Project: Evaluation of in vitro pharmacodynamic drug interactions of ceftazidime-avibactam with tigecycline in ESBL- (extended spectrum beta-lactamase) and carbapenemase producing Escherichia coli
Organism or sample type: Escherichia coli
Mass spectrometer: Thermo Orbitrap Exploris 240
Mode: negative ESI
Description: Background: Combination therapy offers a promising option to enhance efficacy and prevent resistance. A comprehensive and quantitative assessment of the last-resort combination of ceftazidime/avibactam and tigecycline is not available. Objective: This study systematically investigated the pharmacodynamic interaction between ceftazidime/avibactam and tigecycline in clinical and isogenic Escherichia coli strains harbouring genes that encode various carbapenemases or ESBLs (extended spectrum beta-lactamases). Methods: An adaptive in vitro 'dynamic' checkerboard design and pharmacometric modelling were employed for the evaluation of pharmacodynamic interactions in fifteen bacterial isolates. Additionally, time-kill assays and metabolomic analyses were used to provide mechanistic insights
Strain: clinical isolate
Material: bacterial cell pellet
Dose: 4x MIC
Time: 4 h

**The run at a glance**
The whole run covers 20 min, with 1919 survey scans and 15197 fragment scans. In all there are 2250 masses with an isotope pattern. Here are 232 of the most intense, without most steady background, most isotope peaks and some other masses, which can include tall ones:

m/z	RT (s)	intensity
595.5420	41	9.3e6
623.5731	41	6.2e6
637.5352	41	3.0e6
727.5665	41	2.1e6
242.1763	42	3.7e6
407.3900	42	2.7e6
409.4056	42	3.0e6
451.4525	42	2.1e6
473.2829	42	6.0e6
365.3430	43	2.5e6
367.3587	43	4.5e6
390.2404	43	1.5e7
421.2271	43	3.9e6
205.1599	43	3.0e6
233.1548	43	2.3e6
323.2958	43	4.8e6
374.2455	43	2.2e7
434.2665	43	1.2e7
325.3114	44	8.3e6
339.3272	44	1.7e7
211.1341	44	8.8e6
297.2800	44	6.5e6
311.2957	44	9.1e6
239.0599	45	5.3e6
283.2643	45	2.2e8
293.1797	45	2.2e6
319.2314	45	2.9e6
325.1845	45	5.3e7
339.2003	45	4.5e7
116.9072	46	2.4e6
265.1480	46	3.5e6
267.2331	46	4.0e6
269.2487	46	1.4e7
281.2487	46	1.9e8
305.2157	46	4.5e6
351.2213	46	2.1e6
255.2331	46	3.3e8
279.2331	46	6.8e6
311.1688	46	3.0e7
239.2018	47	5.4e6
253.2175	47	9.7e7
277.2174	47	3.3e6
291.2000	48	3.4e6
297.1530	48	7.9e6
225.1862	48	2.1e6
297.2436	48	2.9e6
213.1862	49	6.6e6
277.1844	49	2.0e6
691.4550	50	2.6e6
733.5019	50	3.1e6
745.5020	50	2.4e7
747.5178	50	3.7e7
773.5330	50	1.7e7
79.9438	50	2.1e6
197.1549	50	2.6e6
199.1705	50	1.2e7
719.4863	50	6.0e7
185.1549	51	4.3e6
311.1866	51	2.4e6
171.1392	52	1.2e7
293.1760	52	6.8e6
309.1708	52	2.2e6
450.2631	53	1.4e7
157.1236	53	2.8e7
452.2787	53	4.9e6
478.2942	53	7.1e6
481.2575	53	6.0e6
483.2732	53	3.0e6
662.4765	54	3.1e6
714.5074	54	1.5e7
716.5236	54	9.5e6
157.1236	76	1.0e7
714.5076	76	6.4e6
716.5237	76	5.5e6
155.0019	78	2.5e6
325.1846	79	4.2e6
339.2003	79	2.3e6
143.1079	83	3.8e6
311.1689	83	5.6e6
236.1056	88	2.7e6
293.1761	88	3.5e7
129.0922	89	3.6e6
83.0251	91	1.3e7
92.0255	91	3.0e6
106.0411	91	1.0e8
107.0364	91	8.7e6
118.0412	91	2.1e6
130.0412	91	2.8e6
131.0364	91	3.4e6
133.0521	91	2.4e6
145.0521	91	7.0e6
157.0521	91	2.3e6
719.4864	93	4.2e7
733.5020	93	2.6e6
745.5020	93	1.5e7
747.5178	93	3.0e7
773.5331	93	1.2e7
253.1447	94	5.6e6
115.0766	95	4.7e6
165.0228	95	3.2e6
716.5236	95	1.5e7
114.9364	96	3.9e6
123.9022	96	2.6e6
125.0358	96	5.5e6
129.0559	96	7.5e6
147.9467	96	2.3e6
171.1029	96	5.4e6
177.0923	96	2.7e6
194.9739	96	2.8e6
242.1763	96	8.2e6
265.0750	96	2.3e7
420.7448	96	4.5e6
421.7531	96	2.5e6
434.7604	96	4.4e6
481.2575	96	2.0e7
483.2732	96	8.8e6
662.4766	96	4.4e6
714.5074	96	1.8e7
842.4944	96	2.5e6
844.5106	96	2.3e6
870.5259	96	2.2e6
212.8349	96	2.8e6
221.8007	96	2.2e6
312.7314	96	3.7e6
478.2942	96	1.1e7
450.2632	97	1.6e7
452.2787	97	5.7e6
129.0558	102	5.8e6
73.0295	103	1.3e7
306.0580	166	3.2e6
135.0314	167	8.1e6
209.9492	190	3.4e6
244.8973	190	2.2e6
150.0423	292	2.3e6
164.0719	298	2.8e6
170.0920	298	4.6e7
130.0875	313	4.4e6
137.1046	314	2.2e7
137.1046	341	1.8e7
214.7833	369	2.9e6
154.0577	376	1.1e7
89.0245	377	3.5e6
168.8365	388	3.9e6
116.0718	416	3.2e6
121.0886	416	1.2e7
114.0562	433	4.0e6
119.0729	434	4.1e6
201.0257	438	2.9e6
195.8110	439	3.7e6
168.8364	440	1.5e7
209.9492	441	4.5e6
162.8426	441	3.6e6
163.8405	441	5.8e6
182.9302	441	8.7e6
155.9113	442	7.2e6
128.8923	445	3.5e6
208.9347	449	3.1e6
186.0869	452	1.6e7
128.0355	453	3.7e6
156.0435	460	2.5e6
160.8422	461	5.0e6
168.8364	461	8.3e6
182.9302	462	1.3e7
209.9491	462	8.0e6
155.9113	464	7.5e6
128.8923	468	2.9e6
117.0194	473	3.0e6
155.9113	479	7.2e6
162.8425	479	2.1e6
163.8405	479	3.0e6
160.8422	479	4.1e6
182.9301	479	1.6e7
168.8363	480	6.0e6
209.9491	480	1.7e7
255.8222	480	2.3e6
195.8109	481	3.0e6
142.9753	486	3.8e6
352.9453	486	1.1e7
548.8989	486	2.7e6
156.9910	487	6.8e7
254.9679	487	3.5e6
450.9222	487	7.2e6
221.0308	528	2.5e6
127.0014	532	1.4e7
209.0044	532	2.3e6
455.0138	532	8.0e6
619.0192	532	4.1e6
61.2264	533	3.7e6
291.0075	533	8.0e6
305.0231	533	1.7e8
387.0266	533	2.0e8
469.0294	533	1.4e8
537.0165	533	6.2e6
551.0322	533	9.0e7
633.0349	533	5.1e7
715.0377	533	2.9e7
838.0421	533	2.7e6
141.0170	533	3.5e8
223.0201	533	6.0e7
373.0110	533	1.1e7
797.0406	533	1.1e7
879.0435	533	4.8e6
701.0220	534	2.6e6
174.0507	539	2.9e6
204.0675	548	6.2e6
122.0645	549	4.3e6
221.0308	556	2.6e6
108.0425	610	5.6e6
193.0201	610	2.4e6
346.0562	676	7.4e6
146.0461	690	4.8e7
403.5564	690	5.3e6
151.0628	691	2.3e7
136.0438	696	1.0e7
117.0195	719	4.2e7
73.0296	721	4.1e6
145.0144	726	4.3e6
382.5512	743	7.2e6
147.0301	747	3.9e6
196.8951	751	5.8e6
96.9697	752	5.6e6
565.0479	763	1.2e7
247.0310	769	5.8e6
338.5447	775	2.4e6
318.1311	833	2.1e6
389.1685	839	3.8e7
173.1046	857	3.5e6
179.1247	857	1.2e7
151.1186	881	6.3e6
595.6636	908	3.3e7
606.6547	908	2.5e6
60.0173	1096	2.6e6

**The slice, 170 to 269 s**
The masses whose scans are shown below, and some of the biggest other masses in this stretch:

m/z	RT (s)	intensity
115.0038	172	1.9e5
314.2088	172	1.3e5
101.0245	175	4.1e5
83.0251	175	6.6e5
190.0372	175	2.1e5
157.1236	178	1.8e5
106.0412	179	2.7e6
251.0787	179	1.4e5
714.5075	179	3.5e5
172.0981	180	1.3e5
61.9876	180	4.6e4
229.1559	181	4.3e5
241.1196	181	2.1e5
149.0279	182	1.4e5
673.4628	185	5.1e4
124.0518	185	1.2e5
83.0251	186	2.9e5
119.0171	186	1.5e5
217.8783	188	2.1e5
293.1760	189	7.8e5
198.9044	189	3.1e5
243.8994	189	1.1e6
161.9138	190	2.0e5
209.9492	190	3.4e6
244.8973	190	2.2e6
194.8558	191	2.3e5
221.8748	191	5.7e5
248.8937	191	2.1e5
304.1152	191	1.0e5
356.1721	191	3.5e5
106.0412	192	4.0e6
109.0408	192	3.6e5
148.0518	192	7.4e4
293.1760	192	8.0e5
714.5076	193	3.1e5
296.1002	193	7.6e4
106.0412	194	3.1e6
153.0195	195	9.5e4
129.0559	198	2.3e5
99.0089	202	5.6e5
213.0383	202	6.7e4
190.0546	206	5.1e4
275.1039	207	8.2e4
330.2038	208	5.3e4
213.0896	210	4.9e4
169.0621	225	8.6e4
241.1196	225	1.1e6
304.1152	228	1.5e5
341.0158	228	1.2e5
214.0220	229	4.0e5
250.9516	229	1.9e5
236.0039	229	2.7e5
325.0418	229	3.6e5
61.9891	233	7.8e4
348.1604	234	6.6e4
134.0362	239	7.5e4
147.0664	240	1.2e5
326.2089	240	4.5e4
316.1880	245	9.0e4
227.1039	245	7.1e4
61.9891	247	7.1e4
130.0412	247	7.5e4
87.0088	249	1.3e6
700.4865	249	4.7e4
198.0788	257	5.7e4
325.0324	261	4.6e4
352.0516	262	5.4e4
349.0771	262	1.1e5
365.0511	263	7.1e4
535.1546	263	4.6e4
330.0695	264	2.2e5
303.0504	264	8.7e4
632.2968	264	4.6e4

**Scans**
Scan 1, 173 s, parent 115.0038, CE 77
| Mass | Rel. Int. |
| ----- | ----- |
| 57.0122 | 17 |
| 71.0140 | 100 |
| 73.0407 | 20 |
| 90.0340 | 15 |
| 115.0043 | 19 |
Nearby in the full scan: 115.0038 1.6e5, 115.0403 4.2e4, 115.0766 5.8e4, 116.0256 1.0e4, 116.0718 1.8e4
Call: C4H3O4-; most likely C4H4O4 as [M-H]-. No structure assigned. Estimated probability 0.96.
Chance of each structure for C4H4O4 [M-H]-:
- Fumaric acid, O=C(O)C=CC(=O)O (48%)
- 2-oxooxetane-3-carboxylic acid, O=C(O)C1COC1=O (10%)
- 2-methyl-3-oxooxirane-2-carboxylic acid, CC1(C(=O)O)OC1=O (6%)
- not listed (36%)
Fragment ions:
- 71.0140 = C3H3O2- (loss of CO2)
- 115.0043 = C4H3O4- precursor

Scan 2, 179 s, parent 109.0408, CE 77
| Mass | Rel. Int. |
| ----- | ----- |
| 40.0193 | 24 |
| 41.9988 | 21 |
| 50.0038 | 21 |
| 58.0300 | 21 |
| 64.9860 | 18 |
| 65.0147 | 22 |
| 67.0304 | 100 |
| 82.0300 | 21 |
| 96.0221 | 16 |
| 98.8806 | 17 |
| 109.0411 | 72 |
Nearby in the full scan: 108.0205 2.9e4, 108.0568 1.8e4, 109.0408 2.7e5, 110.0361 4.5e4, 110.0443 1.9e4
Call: C5H5N2O-; most likely C5H6N2O as [M-H]-. No structure assigned. Estimated probability 0.97.
Chance of each structure for C5H6N2O [M-H]-:
- N-[(Z)-2-cyanoethenyl]acetamide, CC(=O)NC=CC#N (30%)
- N-(1-cyanoethenyl)acetamide, C=C(C#N)NC(C)=O (8%)
- not listed (62%)
Fragment ions:
- 40.0193 = C2H2N- (loss of C3H3NO)
- 41.9988 = CNO- (loss of C4H5N)
- 50.0038 = C3N- (loss of C2H5NO)
- 65.0147 = C3HN2- (loss of C2H4O)
- 67.0304 = C3H3N2- (loss of C2H2O)
- 82.0300 = C4H4NO- (loss of HCN)
- 109.0411 = C5H5N2O- precursor

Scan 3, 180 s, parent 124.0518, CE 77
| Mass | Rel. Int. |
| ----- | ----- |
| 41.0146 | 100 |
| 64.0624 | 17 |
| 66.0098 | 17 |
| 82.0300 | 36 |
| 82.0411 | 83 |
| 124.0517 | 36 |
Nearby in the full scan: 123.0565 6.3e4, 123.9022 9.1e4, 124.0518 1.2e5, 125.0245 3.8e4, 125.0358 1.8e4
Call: The ion is C5H6N3O-. Estimated probability 1.00.
Fragment ions:
- 82.0300 = C4H4NO- (loss of CH2N2)
- 82.0411 = C3H4N3- (loss of C2H2O)
- 124.0517 = C5H6N3O- precursor

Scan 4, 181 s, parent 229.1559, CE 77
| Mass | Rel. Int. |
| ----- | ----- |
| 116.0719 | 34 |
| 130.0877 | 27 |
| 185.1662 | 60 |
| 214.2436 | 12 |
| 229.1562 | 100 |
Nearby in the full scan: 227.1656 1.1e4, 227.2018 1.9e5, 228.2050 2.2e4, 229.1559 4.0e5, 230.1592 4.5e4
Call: C11H21N2O3-; most likely C11H22N2O3 as [M-H]-. No structure assigned. Estimated probability 1.00.
Chance of each structure for C11H22N2O3 [M-H]-:
- Valylleucine, CC(C)CC(NC(=O)C(N)C(C)C)C(=O)O (24%)
- ValylIsoleucine, CCC(C)C(NC(=O)C(N)C(C)C)C(=O)O (15%)
- Leucylvaline, CC(C)CC(N)C(=O)NC(C(=O)O)C(C)C (3%)
- not listed (58%)
Fragment ions:
- 116.0719 = C5H10NO2- (loss of C6H11NO)
- 130.0877 = C6H12NO2- (loss of C5H9NO)
- 185.1662 = C10H21N2O- (loss of CO2)
- 229.1562 = C11H21N2O3- precursor

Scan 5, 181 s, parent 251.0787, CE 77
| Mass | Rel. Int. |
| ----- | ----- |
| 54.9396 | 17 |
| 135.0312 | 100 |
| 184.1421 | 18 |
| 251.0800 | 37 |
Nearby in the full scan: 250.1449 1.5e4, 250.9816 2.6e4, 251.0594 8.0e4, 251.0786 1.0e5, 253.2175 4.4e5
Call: Tentative composition C10H11N4O4-. Estimated probability 0.83. The spectrum may be mixed.
Fragment ions:
- 135.0312 = C5H3N4O- (loss of C5H8O3)
- 251.0800 = C10H11N4O4- precursor

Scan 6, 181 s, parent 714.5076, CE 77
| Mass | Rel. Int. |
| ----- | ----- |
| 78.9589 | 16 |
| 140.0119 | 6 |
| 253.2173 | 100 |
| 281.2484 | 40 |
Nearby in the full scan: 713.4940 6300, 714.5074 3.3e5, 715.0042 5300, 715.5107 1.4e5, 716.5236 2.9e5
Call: Level 3: PE 16:1_18:1 | C39H74NO8P | [M-H]-. Chain lengths come from the fragments; sn-positions and double-bond positions are open.
Fragment ions:
- 78.9589 = O3P-
- 140.0119 = C2H7NO4P-
- 253.2173 = C16H29O2-
- 281.2484 = C18H33O2-

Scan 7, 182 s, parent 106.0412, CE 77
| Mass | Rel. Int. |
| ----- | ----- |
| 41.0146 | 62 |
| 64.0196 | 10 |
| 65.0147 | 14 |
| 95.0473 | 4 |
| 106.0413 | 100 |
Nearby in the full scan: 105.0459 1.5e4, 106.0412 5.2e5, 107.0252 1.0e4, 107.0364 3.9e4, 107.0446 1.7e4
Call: C5H4N3-; most likely C5H5N3 as [M-H]-. No structure assigned. Estimated probability 0.90.
Chance of each structure for C5H5N3 [M-H]-:
- 5-ethynyl-1H-imidazol-2-amine, C#Cc1cnc(N)[nH]1 (11%)
- CC(CC#N)=NC#N (in silico) (4%)
- not listed (85%)
Fragment ions:
- 64.0196 = C4H2N- (loss of CH2N2)
- 65.0147 = C3HN2- (loss of C2H3N)
- 106.0413 = C5H4N3- precursor

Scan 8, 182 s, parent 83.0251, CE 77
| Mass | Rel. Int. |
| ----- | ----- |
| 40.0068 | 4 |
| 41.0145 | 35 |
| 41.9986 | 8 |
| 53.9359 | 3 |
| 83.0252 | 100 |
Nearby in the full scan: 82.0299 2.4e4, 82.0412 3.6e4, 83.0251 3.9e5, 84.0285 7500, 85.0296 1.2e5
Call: C3H3N2O-; most likely C3H4N2O as [M-H]-. No structure assigned. Estimated probability 0.95.
Chance of each structure for C3H4N2O [M-H]-:
- N-cyanoacetamide, CC(=O)NC#N (24%)
- not listed (76%)
Fragment ions:
- 41.9986 = CNO- (loss of C2H3N)
- 83.0252 = C3H3N2O- precursor

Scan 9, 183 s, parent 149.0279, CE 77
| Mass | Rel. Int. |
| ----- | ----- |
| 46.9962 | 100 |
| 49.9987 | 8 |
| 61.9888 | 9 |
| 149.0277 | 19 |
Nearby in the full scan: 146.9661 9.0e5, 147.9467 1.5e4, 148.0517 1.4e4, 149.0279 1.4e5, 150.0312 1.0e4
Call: The ion is C5H9O3S-. Estimated probability 0.99.
Chance of each structure for C5H10O3S [M-H]-:
- 2-hydroxy-4-(methylthio)butanoate, CSCCC(O)C(=O)O (22%)
- not listed (78%)
Fragment ions:
- 46.9962 = CH3S- (loss of C4H6O3)
- 149.0277 = C5H9O3S- precursor

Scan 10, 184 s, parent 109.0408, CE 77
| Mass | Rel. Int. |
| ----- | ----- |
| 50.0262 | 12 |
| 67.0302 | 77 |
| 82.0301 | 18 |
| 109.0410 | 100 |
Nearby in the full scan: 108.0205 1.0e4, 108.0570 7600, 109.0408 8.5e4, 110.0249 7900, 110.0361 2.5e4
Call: C5H5N2O-; most likely C5H6N2O as [M-H]-. No structure assigned. Estimated probability 0.99.
Fragment ions:
- 67.0302 = C3H3N2- (loss of C2H2O)
- 82.0301 = C4H4NO- (loss of HCN)
- 109.0410 = C5H5N2O- precursor

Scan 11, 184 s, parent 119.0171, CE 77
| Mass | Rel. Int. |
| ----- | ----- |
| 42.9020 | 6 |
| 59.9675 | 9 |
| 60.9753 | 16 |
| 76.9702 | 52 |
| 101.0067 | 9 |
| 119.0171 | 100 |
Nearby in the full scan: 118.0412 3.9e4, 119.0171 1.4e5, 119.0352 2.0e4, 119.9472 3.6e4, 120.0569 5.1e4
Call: Tentative composition C4H7O2S-. Estimated probability 0.51.
Fragment ions:
- 60.9753 = CHOS- (loss of C3H6O)
- 76.9702 = CHO2S- (loss of C3H6)
- 101.0067 = C4H5OS- (loss of H2O)
- 119.0171 = C4H7O2S- precursor

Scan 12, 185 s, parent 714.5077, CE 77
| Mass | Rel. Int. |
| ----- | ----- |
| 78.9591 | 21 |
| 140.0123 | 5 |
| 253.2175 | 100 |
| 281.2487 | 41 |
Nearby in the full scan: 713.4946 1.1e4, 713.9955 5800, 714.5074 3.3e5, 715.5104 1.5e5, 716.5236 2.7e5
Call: [M-H]- of PE 16:1_18:1, C39H74NO8P (rule-based lipid annotation).
Fragment ions:
- 78.9591 = O3P-
- 140.0123 = C2H7NO4P-
- 253.2175 = C16H29O2-
- 281.2487 = C18H33O2-

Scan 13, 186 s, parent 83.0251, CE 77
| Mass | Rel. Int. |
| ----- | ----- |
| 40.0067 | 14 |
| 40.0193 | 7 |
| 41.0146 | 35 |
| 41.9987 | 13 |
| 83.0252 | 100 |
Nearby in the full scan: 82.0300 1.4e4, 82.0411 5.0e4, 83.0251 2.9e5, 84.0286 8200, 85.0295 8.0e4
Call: C3H3N2O-; most likely C3H4N2O as [M-H]-. No structure assigned. Estimated probability 0.98.
Chance of each structure for C3H4N2O [M-H]-:
- N-cyanoacetamide, CC(=O)NC#N (25%)
- not listed (75%)
Fragment ions:
- 40.0193 = C2H2N- (loss of HNCO)
- 41.9987 = CNO- (loss of C2H3N)
- 83.0252 = C3H3N2O- precursor

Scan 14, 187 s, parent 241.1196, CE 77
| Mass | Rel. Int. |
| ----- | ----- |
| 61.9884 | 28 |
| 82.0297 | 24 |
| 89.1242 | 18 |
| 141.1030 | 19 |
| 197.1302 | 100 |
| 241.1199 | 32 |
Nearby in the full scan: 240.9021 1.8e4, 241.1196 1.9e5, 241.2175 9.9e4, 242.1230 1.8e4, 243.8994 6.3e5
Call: The ion is C11H17N2O4-. Estimated probability 0.99.
Fragment ions:
- 82.0297 = C4H4NO- (loss of C7H13NO3)
- 141.1030 = C7H13N2O- (loss of C4H4O3)
- 197.1302 = C10H17N2O2- (loss of CO2)
- 241.1199 = C11H17N2O4- precursor

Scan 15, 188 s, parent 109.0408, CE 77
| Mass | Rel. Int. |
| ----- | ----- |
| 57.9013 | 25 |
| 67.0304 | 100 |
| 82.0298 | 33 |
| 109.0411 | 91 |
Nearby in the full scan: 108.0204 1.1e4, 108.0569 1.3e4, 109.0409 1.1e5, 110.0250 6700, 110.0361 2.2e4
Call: C5H5N2O-; most likely C5H6N2O as [M-H]-. No structure assigned. Estimated probability 0.99.
Chance of each structure for C5H6N2O [M-H]-:
- 1-Acetylimidazole, CC(=O)n1ccnc1 (36%)
- N-(1-cyanoethenyl)acetamide, C=C(C#N)NC(C)=O (5%)
- not listed (59%)
Fragment ions:
- 67.0304 = C3H3N2- (loss of C2H2O)
- 82.0298 = C4H4NO- (loss of HCN)
- 109.0411 = C5H5N2O- precursor

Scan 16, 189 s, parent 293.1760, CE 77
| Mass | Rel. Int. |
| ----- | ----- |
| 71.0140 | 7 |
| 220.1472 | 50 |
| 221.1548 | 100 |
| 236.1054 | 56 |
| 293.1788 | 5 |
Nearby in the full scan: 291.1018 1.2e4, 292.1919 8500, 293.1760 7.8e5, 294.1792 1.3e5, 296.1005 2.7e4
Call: Level 4: C17H25O4-.
Fragment ions:
- 71.0140 = C3H3O2-
- 220.1472 = C14H20O2-•
- 221.1548 = C14H21O2- (loss of C3H4O2)
- 236.1054 = C13H16O4-•
- 293.1788 = C17H25O4- precursor

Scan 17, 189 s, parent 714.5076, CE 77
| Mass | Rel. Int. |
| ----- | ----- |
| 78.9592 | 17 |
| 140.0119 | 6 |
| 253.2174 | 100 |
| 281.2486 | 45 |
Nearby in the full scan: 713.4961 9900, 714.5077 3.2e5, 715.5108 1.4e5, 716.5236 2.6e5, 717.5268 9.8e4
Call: The fragments point to phosphatidylethanolamine: PE 16:1_18:1, C39H74NO8P, [M-H]-.
Fragment ions:
- 78.9592 = O3P-
- 140.0119 = C2H7NO4P-
- 253.2174 = C16H29O2-
- 281.2486 = C18H33O2-

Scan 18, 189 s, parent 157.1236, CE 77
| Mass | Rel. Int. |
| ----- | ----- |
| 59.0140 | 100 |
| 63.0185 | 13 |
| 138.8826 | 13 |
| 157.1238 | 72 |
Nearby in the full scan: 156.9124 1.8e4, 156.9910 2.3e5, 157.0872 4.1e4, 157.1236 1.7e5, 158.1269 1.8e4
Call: C9H17O2-; most likely C9H18O2 as [M-H]-. No structure assigned. Estimated probability 0.90.
Chance of each structure for C9H18O2 [M-H]-:
- Heptyl acetate, CCCCCCCOC(C)=O (28%)
- not listed (72%)
Fragment ions:
- 59.0140 = C2H3O2- (loss of C7H14)
- 157.1238 = C9H17O2- precursor

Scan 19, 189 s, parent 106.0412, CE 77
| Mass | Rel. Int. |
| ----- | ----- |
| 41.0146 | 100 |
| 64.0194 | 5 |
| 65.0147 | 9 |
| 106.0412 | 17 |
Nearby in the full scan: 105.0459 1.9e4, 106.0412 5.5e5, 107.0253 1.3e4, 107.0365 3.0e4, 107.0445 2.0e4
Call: C5H4N3-; most likely C5H5N3 as [M-H]-. No structure assigned. Estimated probability 0.90.
Chance of each structure for C5H5N3 [M-H]-:
- 5-ethynyl-1H-imidazol-2-amine, C#Cc1cnc(N)[nH]1 (11%)
- CC(CC#N)=NC#N (in silico) (4%)
- not listed (85%)
Fragment ions:
- 64.0194 = C4H2N- (loss of CH2N2)
- 65.0147 = C3HN2- (loss of C2H3N)
- 106.0412 = C5H4N3- precursor

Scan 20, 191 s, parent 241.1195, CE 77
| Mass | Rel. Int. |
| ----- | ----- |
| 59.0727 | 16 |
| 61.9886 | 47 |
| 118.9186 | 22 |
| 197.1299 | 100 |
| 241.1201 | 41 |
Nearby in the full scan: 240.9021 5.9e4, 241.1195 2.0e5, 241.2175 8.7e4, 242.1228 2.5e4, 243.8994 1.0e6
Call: The ion is C11H17N2O4-. Estimated probability 0.94.
Fragment ions:
- 197.1299 = C10H17N2O2- (loss of CO2)
- 241.1201 = C11H17N2O4- precursor

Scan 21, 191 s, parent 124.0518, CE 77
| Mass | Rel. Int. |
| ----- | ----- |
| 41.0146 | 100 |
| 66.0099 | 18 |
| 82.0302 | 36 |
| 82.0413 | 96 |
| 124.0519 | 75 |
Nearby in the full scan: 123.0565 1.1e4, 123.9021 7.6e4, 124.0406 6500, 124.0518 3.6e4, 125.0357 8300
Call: The ion is C5H6N3O-. Estimated probability 1.00.
Fragment ions:
- 82.0302 = C4H4NO- (loss of CH2N2)
- 82.0413 = C3H4N3- (loss of C2H2O)
- 124.0519 = C5H6N3O- precursor

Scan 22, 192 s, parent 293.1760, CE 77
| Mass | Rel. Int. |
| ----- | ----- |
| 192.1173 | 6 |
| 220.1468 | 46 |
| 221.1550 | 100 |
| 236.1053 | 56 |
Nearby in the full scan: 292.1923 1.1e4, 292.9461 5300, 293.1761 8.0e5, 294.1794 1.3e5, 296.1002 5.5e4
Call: Precursor ion composition C17H25O4-; no structure assigned.
Fragment ions:
- 220.1468 = C14H20O2-•
- 221.1550 = C14H21O2- (loss of C3H4O2)
- 236.1053 = C13H16O4-•

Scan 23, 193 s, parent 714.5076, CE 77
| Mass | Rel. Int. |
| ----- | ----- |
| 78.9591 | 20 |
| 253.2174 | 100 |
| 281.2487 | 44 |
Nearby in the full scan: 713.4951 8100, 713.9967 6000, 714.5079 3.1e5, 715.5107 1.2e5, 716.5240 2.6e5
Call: phosphatidylethanolamine; PE 16:1_18:1; C39H74NO8P; [M-H]-.
Fragment ions:
- 78.9591 = O3P-
- 253.2174 = C16H29O2-
- 281.2487 = C18H33O2-

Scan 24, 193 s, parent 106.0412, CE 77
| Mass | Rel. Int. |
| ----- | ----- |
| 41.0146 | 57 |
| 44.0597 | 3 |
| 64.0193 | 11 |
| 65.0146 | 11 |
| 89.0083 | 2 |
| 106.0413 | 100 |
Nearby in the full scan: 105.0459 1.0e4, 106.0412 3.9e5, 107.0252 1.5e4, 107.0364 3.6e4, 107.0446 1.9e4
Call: The ion is C5H4N3-. Estimated probability 1.00.
Fragment ions:
- 64.0193 = C4H2N- (loss of CH2N2)
- 65.0146 = C3HN2- (loss of C2H3N)
- 106.0413 = C5H4N3- precursor

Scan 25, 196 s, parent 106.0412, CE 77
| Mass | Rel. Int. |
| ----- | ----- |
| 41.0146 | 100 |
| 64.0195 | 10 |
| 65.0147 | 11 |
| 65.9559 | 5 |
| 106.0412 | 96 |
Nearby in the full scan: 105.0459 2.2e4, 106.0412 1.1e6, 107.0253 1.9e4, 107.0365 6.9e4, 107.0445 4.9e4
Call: C5H4N3-; most likely C5H5N3 as [M-H]-. No structure assigned. Estimated probability 0.90.
Chance of each structure for C5H5N3 [M-H]-:
- 5-ethynyl-1H-imidazol-2-amine, C#Cc1cnc(N)[nH]1 (11%)
- CC(CC#N)=NC#N (in silico) (4%)
- not listed (85%)
Fragment ions:
- 64.0195 = C4H2N- (loss of CH2N2)
- 65.0147 = C3HN2- (loss of C2H3N)
- 106.0412 = C5H4N3- precursor

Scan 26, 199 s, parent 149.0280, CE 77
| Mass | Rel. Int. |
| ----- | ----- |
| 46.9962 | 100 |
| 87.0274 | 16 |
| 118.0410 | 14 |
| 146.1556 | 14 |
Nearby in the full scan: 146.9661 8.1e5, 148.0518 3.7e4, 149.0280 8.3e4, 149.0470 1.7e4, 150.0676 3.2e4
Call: The ion is C5H9O3S-. Estimated probability 0.94.
Chance of each structure for C5H10O3S [M-H]-:
- 2-hydroxy-4-(methylthio)butanoate, CSCCC(O)C(=O)O (16%)
- CC(C(=O)O)C(S)CO (in silico) (7%)
- CC(S)C(CO)C(=O)O (in silico) (3%)
- not listed (74%)
Fragment ions:
- 46.9962 = CH3S- (loss of C4H6O3)
- 87.0274 = C4H7S- (loss of CH2O3)

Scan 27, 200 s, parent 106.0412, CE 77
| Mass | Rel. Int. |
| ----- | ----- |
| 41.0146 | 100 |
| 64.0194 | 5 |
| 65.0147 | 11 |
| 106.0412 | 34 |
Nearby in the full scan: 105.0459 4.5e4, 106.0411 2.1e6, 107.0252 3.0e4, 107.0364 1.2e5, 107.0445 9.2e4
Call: The ion is C5H4N3-. Estimated probability 1.00.
Fragment ions:
- 64.0194 = C4H2N- (loss of CH2N2)
- 65.0147 = C3HN2- (loss of C2H3N)
- 106.0412 = C5H4N3- precursor

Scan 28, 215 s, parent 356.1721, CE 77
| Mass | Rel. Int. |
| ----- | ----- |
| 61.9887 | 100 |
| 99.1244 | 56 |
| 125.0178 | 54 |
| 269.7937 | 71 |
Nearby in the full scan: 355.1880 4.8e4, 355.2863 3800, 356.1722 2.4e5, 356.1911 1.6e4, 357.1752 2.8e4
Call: Tentative composition C17H26NO7-. This scan alone may not settle the call. Much of the strong signal is not assigned to this ion.

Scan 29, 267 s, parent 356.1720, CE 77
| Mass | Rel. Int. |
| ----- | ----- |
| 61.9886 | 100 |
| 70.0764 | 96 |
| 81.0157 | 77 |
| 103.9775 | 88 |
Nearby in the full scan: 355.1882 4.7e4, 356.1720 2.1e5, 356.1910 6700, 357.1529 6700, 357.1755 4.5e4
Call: Tentative composition C17H26NO7-. This scan alone may not settle the call. Much of the strong signal is not assigned to this ion.

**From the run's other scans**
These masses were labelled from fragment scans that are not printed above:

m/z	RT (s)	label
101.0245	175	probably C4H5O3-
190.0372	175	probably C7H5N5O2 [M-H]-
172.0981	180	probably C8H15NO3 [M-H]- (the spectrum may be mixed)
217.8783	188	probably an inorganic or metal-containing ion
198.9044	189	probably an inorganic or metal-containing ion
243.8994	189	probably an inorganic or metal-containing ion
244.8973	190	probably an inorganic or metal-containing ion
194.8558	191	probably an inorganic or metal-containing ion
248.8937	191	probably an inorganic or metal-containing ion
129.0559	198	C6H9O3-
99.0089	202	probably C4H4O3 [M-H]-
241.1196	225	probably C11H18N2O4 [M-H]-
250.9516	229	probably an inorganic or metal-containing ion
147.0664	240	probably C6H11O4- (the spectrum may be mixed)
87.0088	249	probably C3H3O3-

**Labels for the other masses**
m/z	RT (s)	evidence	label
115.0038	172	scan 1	probably C4H4O4 [M-H]-
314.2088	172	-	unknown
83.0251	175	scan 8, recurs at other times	probably C3H4N2O [M-H]- (perhaps background, or a peak's tail)
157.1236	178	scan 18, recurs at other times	probably C9H18O2 [M-H]- (perhaps background, or a peak's tail)
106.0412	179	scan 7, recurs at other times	probably C5H5N3 [M-H]- (perhaps background, or a peak's tail)
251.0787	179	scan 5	tentatively C10H11N4O4- (the spectrum may be mixed)
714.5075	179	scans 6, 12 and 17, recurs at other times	PE 16:1_18:1, C39H74NO8P [M-H]- (perhaps background, or a peak's tail)
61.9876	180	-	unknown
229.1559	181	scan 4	probably C11H22N2O3 [M-H]-
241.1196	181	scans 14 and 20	C11H17N2O4-
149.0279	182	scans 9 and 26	C5H9O3S-
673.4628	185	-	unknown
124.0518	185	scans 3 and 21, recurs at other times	C5H6N3O- (perhaps background, or a peak's tail)
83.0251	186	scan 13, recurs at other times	probably C3H4N2O [M-H]- (perhaps background, or a peak's tail)
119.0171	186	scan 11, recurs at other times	tentatively C4H7O2S- (perhaps background, or a peak's tail)
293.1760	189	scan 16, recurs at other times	C17H25O4- (perhaps background, or a peak's tail)
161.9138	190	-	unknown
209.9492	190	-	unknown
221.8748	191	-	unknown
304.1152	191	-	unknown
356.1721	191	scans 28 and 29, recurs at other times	tentatively C17H26NO7- (the spectrum may be mixed) (perhaps background, or a peak's tail)
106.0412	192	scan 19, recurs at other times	probably C5H5N3 [M-H]- (perhaps background, or a peak's tail)
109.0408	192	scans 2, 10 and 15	probably C5H6N2O [M-H]-
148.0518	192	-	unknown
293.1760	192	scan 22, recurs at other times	C17H25O4- (perhaps background, or a peak's tail)
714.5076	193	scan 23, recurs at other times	PE 16:1_18:1, C39H74NO8P [M-H]- (perhaps background, or a peak's tail)
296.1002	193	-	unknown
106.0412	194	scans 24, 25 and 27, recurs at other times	probably C5H5N3 [M-H]- (perhaps background, or a peak's tail)
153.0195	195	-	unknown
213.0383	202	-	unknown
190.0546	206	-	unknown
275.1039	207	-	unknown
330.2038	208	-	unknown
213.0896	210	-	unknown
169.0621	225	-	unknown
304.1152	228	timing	probably [M+NO3]- of the molecule that gives 241.1196 (C11H18N2O4)
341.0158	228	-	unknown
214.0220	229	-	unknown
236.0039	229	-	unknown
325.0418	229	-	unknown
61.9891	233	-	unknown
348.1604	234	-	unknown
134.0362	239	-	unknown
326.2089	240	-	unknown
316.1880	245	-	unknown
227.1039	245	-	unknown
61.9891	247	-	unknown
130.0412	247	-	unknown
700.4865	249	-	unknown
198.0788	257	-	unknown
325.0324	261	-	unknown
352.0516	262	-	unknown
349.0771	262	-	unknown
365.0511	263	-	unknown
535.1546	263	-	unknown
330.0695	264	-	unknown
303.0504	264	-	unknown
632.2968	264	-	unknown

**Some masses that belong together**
- At 225 s, 2 masses probably come from one molecule, C11H18N2O4: 241.1196 [M-H]- and 304.1152 [M+NO3]-.